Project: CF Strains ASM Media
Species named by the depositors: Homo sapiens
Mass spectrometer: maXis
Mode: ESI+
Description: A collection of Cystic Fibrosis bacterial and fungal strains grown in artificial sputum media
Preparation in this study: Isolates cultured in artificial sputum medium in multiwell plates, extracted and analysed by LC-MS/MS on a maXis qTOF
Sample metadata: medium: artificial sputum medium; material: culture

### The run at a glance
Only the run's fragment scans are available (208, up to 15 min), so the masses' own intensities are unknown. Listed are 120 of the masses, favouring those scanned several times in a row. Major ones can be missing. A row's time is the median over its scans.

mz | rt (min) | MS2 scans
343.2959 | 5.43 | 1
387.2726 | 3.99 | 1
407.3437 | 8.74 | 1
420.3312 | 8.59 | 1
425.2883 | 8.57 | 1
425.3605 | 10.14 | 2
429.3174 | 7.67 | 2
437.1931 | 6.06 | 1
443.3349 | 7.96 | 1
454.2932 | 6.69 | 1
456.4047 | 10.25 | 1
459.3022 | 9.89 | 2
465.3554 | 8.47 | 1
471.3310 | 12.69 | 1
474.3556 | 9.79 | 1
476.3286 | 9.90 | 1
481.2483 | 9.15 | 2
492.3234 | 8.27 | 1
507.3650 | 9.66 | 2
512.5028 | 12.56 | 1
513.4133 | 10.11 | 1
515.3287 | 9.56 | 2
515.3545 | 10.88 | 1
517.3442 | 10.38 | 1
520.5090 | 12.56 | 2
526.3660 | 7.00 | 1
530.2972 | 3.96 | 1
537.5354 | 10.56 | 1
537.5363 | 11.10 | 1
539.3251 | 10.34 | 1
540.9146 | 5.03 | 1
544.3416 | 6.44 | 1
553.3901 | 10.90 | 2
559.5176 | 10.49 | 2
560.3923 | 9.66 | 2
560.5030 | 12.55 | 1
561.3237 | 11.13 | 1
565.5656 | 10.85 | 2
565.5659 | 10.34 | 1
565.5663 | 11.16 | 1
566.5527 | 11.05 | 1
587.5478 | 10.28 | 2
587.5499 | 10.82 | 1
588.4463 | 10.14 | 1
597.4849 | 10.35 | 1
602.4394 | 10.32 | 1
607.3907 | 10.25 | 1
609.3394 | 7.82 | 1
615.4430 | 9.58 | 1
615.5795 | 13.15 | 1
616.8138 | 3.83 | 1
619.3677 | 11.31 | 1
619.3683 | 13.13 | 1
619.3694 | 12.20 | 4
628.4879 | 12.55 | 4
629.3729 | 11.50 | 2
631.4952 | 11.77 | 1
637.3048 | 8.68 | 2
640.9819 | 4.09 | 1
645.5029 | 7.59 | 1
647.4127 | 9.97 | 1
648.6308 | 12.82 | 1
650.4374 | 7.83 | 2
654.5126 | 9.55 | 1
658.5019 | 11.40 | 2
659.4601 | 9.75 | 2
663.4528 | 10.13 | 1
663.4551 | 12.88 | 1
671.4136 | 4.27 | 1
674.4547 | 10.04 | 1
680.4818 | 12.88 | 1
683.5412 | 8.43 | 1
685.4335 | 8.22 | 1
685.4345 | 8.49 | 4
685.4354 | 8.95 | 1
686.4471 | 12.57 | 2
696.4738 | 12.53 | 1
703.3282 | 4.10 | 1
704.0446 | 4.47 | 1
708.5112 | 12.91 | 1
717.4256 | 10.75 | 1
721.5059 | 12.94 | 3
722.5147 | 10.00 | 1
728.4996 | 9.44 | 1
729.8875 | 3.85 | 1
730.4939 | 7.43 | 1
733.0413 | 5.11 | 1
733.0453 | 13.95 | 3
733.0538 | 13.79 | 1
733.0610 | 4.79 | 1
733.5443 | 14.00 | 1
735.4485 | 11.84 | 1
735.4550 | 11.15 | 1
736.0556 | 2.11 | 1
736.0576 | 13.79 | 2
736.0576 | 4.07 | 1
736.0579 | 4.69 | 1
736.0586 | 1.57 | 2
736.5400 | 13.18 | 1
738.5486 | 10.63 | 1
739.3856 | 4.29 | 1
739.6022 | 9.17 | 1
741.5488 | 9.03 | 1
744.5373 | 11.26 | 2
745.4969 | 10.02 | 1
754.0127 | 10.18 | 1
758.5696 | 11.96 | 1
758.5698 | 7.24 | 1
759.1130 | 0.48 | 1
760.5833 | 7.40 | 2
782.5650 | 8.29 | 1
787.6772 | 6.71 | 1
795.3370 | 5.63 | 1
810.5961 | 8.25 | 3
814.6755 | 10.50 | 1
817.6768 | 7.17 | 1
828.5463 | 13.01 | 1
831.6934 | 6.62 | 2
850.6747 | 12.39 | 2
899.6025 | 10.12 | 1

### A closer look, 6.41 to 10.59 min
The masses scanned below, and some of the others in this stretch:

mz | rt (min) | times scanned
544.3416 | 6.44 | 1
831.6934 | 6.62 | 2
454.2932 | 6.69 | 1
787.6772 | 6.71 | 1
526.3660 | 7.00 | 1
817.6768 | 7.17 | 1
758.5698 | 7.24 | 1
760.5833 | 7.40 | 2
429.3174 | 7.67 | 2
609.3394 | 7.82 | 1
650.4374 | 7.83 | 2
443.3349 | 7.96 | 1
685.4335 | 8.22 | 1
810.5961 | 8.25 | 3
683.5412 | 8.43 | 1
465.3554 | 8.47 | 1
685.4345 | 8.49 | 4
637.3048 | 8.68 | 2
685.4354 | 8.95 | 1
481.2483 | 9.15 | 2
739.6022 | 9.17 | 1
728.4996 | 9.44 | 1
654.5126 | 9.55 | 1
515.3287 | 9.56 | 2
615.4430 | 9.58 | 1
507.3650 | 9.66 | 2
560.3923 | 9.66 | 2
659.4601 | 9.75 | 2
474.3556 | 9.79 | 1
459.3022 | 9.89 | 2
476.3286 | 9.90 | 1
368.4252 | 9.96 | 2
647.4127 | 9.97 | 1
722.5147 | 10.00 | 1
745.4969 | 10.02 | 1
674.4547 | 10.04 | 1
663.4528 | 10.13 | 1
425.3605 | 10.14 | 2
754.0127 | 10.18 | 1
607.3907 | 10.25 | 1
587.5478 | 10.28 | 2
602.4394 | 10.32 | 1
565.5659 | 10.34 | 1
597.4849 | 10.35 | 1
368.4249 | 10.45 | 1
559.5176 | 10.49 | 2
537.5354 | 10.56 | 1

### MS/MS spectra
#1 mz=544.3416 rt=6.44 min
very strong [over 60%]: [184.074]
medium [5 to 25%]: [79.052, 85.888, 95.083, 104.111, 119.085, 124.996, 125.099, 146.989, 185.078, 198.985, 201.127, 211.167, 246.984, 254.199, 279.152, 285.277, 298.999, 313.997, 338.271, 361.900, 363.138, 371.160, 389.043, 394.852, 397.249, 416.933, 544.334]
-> Ion formula probably C28H51NO7P+.

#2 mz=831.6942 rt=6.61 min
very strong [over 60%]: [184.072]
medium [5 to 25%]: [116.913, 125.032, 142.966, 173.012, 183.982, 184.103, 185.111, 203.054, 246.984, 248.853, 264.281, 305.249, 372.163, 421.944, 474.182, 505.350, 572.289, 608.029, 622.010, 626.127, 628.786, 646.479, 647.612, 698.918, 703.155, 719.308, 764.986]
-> Tentatively the lipid SM 42:0;O4 (C47H97N2O8P, [M+H-H2O]+). Much of the strong signal is not assigned to this ion.

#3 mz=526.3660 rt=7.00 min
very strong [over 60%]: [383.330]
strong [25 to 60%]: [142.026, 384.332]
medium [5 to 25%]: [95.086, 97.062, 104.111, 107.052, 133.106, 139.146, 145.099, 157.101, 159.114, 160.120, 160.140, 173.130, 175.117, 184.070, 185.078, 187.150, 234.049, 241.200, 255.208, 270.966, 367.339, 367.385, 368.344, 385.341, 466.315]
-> Low-mass fragments fit 157.101 C12H13+, 95.086 C7H11+.

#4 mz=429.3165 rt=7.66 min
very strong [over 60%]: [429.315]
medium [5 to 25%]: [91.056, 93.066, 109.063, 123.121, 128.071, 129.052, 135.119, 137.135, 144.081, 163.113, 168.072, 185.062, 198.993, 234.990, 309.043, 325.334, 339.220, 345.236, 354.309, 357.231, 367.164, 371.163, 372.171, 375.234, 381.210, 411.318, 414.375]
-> Low-mass fragments fit 163.113 C11H15O+, 144.081 C10H10N+.

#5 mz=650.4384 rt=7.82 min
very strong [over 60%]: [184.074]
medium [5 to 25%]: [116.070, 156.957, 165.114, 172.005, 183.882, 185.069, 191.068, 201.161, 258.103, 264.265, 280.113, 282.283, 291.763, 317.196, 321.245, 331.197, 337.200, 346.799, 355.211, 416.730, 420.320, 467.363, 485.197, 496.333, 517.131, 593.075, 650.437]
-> Likely the lipid PC 25:1;O (C33H64NO9P, [M+H]+). Confidence 0.75.
Peak formulas, by exact mass:
  116.070 C5H10NO2+
  317.196 C16H29O6+
  337.200 C19H29O5+
  355.211 C19H31O6+
  420.320 C22H47NO4P+
  467.363 C28H52O3P+
  650.437 C33H65NO9P+ precursor

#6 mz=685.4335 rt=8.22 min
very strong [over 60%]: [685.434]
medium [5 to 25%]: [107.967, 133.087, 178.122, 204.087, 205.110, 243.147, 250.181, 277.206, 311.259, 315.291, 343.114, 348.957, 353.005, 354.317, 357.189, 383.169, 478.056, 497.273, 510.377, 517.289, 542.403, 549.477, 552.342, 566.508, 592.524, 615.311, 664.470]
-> Composition C42H63NaO4P+; not identified further. This ion alone may not settle the call.

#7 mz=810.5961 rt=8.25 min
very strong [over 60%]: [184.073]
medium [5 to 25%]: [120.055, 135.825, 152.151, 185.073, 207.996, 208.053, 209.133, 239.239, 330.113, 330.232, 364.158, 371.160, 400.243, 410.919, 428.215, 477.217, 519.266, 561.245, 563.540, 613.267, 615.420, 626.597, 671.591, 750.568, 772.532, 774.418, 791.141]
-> Likely the lipid PC 38:4 (C46H84NO8P, [M+H]+). Confidence 0.75.
Peak formulas, by exact mass:
  184.073 C5H15NO4P+
  209.133 C16H17+
  371.160 C18H28O6P+
  563.540 C37H71O3+

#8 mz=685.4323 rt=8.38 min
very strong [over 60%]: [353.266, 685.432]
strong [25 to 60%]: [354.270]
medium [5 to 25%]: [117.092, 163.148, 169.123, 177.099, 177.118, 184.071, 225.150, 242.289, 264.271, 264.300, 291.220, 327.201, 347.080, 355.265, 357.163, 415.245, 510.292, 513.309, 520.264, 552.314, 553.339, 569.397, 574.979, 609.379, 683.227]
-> Ion formula probably C42H63NaO4P+. This ion alone may not settle the call.

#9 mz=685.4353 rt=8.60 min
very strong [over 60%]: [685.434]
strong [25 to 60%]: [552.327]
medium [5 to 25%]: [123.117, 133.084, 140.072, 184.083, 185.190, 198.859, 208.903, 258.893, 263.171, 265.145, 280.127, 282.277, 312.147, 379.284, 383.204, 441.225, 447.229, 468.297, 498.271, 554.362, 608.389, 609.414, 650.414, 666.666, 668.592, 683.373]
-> Composition C42H63NaO4P+; not identified further. This ion alone may not settle the call.

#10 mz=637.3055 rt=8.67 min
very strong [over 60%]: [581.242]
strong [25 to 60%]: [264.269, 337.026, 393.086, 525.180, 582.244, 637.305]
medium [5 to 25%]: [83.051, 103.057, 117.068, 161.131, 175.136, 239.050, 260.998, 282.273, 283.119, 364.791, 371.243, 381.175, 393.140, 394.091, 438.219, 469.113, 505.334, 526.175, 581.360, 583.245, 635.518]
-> Ion formula probably C23H46N6NaO13+. Confidence 0.69.
Chance of each structure for C23H46N6O13 [M+Na]+:
  Neomycin, NCC1OC(OC2C(CO)OC(OC3C(O)C(N)CC(N)C3OC3OC(CN)C(O)C(O)C3N)C2O)C(N)C(O)C1O, p=10%
  other, p=90%
Peak formulas, by exact mass:
  264.269 C18H34N+
  469.113 C11H22N6NaO13+
  525.180 C15H30N6NaO13+
  581.242 C19H38N6NaO13+ loss of C4H8
  637.305 C23H46N6NaO13+ precursor

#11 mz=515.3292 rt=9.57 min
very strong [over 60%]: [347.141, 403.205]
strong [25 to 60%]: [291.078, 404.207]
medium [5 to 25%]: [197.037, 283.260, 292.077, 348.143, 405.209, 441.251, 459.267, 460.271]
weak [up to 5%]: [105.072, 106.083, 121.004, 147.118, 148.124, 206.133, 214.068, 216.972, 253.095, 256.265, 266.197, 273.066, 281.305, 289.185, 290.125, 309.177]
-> C31H48O4P+; most likely C31H47O4P as [M+H]+. No structure assigned. Confidence 0.86.
Chance of each structure for C31H47O4P [M+H]+:
  CC(=O)CP(=O)(Oc1ccc(C(C)(C)C)cc1C(C)(C)C)Oc1ccc(C(C)(C)C)cc1C(C)(C)C (in silico), p=6%
  CC(C)(C)c1cc2c(c(C(C)(C)C)c1)OP(=O)(O)Oc1c(cc(C(C)(C)C)cc1C(C)(C)C)CCC2, p=6%
  other, p=88%
Peak formulas, by exact mass:
  121.004 C3H6O3P+
  147.118 C11H15+
  197.037 C9H10O3P+
  273.066 C15H14O3P+
  291.078 C15H16O4P+
  347.141 C19H24O4P+
  403.205 C23H32O4P+
  459.267 C27H40O4P+ loss of C4H8

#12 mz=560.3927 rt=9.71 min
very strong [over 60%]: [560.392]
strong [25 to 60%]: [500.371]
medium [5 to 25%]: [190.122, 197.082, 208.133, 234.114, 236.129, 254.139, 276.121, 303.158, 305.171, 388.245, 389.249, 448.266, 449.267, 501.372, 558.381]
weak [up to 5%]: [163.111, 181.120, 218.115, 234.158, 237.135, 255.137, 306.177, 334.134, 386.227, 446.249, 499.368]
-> C31H55NNaO6+; most likely C31H55NO6 as [M+Na]+. No structure assigned. Confidence 0.82.
Peak formulas, by exact mass:
  181.120 C9H18NaO2+
  190.122 C12H16NO+
  197.082 C10H13O4+
  208.133 C12H18NO2+
  218.115 C11H17NNaO2+
  234.114 C13H16NO3+
  236.129 C13H18NO3+
  254.139 C13H20NO4+
  305.171 C16H26NaO4+
  386.227 C21H33NNaO4+
  388.245 C21H35NNaO4+
  446.249 C23H37NNaO6+
  448.266 C23H39NNaO6+
  500.371 C29H51NNaO4+ loss of C2H4O2
  560.392 C31H55NNaO6+ precursor

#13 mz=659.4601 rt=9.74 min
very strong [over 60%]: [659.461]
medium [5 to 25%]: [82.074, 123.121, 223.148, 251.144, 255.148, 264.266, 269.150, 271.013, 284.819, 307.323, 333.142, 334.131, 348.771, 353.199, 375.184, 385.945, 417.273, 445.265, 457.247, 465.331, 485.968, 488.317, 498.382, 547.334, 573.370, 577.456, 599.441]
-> Ion formula probably C36H64N2NaO7+. This spectrum alone may not be enough to confirm it. Confidence 0.54.
Peak formulas, by exact mass:
  223.148 C17H19+
  251.144 C18H19O+
  264.266 C16H35NNa+
  334.131 C17H20NO6+
  445.265 C23H38N2NaO5+
  498.382 C28H52NO6+
  547.334 C28H48N2NaO7+
  599.441 C34H60N2NaO5+ loss of C2H4O2
  659.461 C36H64N2NaO7+ precursor

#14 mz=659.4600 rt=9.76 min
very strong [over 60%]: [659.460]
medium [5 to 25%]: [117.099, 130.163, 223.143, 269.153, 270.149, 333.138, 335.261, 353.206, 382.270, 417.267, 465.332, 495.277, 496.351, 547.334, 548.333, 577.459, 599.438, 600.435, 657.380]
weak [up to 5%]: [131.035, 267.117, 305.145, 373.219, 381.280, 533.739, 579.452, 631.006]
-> Ion formula probably C36H64N2NaO7+. This spectrum alone may not be enough to confirm it. Confidence 0.57.
Peak formulas, by exact mass:
  131.035 C5H7O4+
  270.149 C17H20NO2+
  373.219 C17H34NaO7+
  417.267 C25H37O5+
  547.334 C28H48N2NaO7+
  579.452 C35H60N2NaO3+ loss of CH4O4
  599.438 C34H60N2NaO5+ loss of C2H4O2
  659.460 C36H64N2NaO7+ precursor

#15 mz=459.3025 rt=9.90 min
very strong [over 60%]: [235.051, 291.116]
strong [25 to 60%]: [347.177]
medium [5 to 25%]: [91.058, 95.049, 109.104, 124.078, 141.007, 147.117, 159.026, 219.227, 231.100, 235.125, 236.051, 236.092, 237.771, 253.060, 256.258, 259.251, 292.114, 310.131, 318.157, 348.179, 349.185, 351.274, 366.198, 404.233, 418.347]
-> Ion formula probably C28H44O3P+. Confidence 0.58.
Peak formulas, by exact mass:
  147.117 C11H15+
  235.051 C12H12O3P+
  291.116 C16H20O3P+
  347.177 C20H28O3P+

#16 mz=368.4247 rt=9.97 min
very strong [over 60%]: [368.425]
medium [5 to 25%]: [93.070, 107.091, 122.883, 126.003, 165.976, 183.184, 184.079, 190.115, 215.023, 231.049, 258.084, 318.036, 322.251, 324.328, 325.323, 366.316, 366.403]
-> Ion formula probably C25H54N+. A better scan would help confirm this.

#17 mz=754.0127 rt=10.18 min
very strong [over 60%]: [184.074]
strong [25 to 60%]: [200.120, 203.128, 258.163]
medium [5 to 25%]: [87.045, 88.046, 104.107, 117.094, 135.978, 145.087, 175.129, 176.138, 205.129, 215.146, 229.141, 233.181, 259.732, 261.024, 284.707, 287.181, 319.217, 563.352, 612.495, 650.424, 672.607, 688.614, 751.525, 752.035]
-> Low-mass fragments fit 104.107 C5H14NO+, 87.045 C4H7O2+.

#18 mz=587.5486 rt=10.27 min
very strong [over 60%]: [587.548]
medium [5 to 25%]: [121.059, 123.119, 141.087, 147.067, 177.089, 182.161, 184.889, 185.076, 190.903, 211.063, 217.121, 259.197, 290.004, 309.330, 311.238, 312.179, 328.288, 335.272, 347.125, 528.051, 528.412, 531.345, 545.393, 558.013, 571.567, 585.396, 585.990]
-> Ion formula probably C36H72N2NaO2+. This ion alone may not settle the call. Much of the strong signal is not assigned to this ion.

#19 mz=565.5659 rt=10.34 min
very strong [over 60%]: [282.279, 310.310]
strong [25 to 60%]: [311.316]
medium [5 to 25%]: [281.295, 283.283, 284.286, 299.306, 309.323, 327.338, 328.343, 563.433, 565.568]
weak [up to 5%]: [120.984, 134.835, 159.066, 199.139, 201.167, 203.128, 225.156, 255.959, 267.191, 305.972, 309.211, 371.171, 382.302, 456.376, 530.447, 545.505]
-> Likely N-[2-(hexadecanoylamino)ethyl]octadecanamide, CCCCCCCCCCCCCCCCCC(=O)NCCNC(=O)CCCCCCCCCCCCCCC or a close isomer (C36H72N2O2, [M+H]+). Confidence 0.71.
Peak formulas, by exact mass:
  281.295 C18H37N2+
  282.279 C18H36NO+
  299.306 C18H39N2O+
  310.310 C20H40NO+
  327.338 C20H43N2O+
  565.568 C36H73N2O2+ precursor

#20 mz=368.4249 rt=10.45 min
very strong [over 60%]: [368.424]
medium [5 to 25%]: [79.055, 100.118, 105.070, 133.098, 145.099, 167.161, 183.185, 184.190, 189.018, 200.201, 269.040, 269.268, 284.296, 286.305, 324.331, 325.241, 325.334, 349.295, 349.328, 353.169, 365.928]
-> Ion formula probably C25H54N+. A better scan would help confirm this. Much of the strong signal is not assigned to this ion.

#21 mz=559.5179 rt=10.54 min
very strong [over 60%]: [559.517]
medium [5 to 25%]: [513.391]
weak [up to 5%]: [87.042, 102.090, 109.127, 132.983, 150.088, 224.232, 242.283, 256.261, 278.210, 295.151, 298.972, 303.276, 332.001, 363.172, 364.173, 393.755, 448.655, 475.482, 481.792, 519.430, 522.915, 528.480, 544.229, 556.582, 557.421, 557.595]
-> Composition C34H68N2NaO2+; not identified further. This ion alone may not settle the call.

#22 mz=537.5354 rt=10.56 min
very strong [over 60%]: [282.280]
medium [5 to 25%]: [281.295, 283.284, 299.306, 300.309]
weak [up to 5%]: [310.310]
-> [M+H]+ of C34H68N2O2; a weak lead is N-[2-(hexadecanoylamino)ethyl]hexadecanamide, CCCCCCCCCCCCCCCC(=O)NCCNC(=O)CCCCCCCCCCCCCCC or something close to it. Confidence 0.66. Likely class: Fatty Acyls.
Peak formulas, by exact mass:
  281.295 C18H37N2+
  282.280 C18H36NO+
  299.306 C18H39N2O+

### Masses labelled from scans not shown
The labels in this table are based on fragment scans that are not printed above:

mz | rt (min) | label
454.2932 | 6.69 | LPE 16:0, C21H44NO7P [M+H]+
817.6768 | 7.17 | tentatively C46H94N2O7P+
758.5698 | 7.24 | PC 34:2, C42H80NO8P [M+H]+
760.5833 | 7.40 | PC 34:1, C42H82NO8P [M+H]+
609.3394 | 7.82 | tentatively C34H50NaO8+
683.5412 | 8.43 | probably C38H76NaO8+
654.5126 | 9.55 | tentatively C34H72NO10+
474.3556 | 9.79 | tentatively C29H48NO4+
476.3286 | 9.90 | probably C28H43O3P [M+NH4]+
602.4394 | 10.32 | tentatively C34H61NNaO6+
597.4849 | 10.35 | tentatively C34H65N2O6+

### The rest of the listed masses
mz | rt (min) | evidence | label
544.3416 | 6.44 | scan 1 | tentatively C28H51NO7P+
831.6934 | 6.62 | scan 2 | tentatively SM 42:0;O4, C47H97N2O8P [M+H-H2O]+ (the spectrum may be mixed)
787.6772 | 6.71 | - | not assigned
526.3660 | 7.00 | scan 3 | not assigned
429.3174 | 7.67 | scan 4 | not assigned
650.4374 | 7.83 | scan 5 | likely PC 25:1;O, C33H64NO9P [M+H]+
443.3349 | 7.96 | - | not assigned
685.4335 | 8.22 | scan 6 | probably C42H63NaO4P+
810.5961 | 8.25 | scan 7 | likely PC 38:4, C46H84NO8P [M+H]+
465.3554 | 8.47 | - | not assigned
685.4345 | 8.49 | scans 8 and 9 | tentatively C42H63NaO4P+
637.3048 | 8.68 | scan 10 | tentatively C23H46N6NaO13+
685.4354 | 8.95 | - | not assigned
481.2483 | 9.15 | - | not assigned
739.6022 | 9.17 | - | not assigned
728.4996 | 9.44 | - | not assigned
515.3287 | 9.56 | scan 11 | probably C31H47O4P [M+H]+
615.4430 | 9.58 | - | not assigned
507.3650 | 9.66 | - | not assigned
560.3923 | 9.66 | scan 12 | probably C31H55NO6 [M+Na]+
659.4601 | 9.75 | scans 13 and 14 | tentatively C36H64N2NaO7+
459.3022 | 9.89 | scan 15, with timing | probably [M+H]+ of the molecule that gives 476.3286 (C28H43O3P)
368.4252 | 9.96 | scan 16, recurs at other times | tentatively C25H54N+ (perhaps background, or a peak's tail)
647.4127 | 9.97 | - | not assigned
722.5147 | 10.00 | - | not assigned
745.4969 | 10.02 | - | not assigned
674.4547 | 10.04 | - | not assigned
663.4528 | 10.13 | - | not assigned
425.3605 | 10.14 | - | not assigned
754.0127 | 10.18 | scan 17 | not assigned
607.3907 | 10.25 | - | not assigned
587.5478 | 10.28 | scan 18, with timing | probably [M+Na]+ of the molecule that gives 565.5659 (likely N-[2-(hexadecanoylamino)ethyl]octadecanamide or an isomer), usually a lab contaminant
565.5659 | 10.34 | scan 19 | likely N-[2-(hexadecanoylamino)ethyl]octadecanamide or an isomer, C36H72N2O2 [M+H]+, usually a lab contaminant
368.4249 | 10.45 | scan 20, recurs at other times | tentatively C25H54N+ (the spectrum may be mixed) (perhaps background, or a peak's tail)
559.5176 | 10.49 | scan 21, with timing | probably [M+Na]+ of the molecule that gives 537.5354 (tentatively N-[2-(hexadecanoylamino)ethyl]hexadecanamide or an isomer), usually a lab contaminant
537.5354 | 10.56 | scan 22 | tentatively N-[2-(hexadecanoylamino)ethyl]hexadecanamide or an isomer, C34H68N2O2 [M+H]+, usually a lab contaminant

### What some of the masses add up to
- At 9.90 min, 2 masses probably come from one molecule, C28H43O3P: 476.3286 [M+NH4]+ and 459.3022 [M+H]+.
- At 10.34 min, 2 masses probably come from one molecule, likely N-[2-(hexadecanoylamino)ethyl]octadecanamide or an isomer (C36H72N2O2), usually a lab contaminant: 565.5659 [M+H]+ and 587.5478 [M+Na]+.
- At 10.56 min, 2 masses probably come from one molecule, tentatively N-[2-(hexadecanoylamino)ethyl]hexadecanamide or an isomer (C34H68N2O2), usually a lab contaminant: 537.5354 [M+H]+ and 559.5176 [M+Na]+.